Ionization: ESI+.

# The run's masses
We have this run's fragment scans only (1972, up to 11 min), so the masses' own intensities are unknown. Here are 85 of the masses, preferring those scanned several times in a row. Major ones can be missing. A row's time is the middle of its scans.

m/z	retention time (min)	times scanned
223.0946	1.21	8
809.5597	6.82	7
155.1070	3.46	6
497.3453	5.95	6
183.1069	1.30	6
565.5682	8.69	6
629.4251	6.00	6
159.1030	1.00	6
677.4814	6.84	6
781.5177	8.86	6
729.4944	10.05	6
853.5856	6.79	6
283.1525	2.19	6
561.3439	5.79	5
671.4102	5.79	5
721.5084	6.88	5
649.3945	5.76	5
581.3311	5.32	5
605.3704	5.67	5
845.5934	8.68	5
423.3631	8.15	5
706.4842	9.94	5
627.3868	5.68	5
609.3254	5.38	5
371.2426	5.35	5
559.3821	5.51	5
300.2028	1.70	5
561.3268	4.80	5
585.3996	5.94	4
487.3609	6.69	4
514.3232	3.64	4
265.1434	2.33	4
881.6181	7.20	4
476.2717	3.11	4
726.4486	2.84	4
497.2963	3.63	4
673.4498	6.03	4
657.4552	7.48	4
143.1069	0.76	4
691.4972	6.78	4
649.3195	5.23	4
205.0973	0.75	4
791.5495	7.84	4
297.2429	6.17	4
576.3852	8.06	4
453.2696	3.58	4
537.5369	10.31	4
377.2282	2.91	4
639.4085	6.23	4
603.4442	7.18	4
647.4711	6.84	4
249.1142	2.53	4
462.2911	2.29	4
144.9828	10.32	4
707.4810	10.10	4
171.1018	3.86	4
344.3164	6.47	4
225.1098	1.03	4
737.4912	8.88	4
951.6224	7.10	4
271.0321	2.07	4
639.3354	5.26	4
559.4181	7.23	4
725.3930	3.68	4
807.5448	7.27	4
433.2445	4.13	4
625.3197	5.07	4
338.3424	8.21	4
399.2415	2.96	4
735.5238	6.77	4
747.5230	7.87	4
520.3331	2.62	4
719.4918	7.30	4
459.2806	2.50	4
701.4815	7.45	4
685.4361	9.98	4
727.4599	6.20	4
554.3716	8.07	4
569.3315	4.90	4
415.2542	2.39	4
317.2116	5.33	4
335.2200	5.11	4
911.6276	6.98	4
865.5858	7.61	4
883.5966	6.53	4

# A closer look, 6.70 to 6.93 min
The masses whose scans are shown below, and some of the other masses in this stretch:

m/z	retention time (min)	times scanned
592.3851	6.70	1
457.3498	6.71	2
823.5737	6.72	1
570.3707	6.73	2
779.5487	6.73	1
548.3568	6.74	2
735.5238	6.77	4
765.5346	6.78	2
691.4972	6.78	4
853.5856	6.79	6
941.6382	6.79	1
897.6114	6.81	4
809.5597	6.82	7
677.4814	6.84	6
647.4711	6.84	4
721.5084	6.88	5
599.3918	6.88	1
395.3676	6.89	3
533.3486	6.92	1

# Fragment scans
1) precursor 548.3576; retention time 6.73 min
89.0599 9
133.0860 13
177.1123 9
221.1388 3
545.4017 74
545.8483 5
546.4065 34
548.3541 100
Low-mass fragments fit 89.0599 C4H9O2+.

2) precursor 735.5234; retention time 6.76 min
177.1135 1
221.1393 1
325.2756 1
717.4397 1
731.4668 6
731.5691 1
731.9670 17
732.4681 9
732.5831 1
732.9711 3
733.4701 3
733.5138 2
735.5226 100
Ion formula probably C37H76NaO12+. Another ion of the same compound would help confirm this.

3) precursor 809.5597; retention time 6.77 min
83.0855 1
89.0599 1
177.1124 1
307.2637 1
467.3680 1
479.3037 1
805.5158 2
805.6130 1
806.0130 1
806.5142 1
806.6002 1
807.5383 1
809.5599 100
Low-mass fragments fit 89.0599 C4H9O2+, 83.0855 C6H11+. Often a marker: 89.0599 (polyethylene glycol unit); isomers are possible.

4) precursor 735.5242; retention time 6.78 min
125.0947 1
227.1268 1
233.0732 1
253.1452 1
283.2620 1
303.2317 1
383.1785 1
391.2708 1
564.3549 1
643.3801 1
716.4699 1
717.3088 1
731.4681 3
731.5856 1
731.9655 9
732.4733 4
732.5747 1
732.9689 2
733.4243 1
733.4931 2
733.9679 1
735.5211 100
Ion formula probably C37H76NaO12+. Another ion of the same compound would help confirm this.

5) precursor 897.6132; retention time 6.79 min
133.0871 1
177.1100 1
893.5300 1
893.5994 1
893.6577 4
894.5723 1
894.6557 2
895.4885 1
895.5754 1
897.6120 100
Ion formula probably C44H90NaO16+. Another ion of the same compound would help confirm this.

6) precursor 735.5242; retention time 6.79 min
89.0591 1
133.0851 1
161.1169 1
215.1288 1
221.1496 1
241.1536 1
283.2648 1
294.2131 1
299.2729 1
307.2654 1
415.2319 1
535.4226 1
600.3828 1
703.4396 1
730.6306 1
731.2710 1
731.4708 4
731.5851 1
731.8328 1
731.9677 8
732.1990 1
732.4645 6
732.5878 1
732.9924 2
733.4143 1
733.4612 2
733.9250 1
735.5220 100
Ion formula probably C37H76NaO12+. Another ion of the same compound would help confirm this.

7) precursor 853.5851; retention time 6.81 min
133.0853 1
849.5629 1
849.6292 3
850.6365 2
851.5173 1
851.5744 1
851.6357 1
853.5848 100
Ion formula probably C42H86NaO15+. Another ion of the same compound would help confirm this.

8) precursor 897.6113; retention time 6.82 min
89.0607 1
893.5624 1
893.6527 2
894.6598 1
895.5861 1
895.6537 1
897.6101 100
Ion formula probably C44H90NaO16+. Another ion of the same compound would help confirm this.

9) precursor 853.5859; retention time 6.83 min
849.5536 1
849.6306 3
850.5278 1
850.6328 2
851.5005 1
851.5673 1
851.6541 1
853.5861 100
Ion formula probably C42H86NaO15+. Another ion of the same compound would help confirm this.

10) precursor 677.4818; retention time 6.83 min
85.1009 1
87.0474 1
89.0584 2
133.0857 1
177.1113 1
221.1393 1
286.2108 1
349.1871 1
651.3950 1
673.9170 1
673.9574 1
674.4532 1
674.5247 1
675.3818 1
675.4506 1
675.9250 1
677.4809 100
Ion formula probably C34H70NaO11+. Another ion of the same compound would help confirm this.

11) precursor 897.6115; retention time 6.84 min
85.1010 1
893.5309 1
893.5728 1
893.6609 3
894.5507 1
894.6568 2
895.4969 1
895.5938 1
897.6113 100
Ion formula probably C44H90NaO16+. Another ion of the same compound would help confirm this.

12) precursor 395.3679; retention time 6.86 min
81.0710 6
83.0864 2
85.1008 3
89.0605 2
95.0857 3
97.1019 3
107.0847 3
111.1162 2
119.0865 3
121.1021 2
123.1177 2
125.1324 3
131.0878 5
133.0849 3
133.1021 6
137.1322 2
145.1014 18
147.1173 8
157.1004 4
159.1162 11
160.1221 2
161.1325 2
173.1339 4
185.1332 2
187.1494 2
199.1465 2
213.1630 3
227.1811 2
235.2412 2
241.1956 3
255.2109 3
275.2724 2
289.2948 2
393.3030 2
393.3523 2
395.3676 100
C29H47+; most likely C29H50O2 as [M+H-2H2O]+. No structure assigned. Confidence 0.86.

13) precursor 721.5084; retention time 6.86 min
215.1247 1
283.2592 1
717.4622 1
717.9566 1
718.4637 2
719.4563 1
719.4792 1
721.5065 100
Ion formula probably C36H74NaO12+. Another ion of the same compound would help confirm this.

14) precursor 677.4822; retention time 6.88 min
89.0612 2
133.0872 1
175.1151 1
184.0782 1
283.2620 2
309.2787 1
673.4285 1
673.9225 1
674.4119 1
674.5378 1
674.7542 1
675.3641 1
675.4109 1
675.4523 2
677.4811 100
Ion formula probably C34H70NaO11+. Another ion of the same compound would help confirm this.

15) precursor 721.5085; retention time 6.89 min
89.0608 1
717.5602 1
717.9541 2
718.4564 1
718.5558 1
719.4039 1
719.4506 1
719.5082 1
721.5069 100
Ion formula probably C36H74NaO12+. Another ion of the same compound would help confirm this.

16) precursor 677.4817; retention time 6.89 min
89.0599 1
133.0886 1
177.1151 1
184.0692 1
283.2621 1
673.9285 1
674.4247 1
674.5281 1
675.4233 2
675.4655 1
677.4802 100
Ion formula probably C34H70NaO11+. Another ion of the same compound would help confirm this.

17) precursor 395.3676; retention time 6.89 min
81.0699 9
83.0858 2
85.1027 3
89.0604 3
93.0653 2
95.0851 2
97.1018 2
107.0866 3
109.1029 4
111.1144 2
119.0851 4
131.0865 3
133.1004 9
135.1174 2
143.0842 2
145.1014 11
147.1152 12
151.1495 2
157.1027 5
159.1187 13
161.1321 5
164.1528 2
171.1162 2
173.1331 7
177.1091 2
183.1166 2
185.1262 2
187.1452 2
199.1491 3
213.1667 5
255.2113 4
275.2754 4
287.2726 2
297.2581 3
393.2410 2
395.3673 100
Composition C29H47+; not identified further. This scan alone may not settle the call.

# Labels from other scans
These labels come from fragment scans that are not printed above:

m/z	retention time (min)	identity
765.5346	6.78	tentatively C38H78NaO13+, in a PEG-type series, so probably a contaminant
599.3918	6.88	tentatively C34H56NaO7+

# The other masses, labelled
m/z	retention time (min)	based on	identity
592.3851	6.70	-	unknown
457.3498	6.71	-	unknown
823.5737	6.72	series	probably a PEG-type polymer or detergent, in a series 44.026 Da apart in neutral mass
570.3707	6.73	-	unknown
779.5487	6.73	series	probably a PEG-type polymer or detergent, in a series 44.026 Da apart in neutral mass
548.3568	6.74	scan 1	unknown
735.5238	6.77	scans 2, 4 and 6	tentatively C37H76NaO12+, in a PEG-type series, so probably a contaminant
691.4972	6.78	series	probably a PEG-type polymer or detergent, in a series 44.026 Da apart in neutral mass
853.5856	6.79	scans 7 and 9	tentatively C42H86NaO15+, in a PEG-type series, so probably a contaminant
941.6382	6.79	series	probably a PEG-type polymer or detergent, in a series 44.026 Da apart in neutral mass
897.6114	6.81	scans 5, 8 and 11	tentatively C44H90NaO16+, in a PEG-type series, so probably a contaminant
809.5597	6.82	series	probably a PEG-type polymer or detergent, in a series 44.026 Da apart in neutral mass
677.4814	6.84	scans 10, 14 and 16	tentatively C34H70NaO11+, in a PEG-type series, so probably a contaminant
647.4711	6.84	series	probably a PEG-type polymer or detergent, in a series 44.026 Da apart in neutral mass
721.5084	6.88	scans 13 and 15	tentatively C36H74NaO12+, in a PEG-type series, so probably a contaminant
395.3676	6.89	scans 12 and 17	probably C29H50O2 [M+H-2H2O]+
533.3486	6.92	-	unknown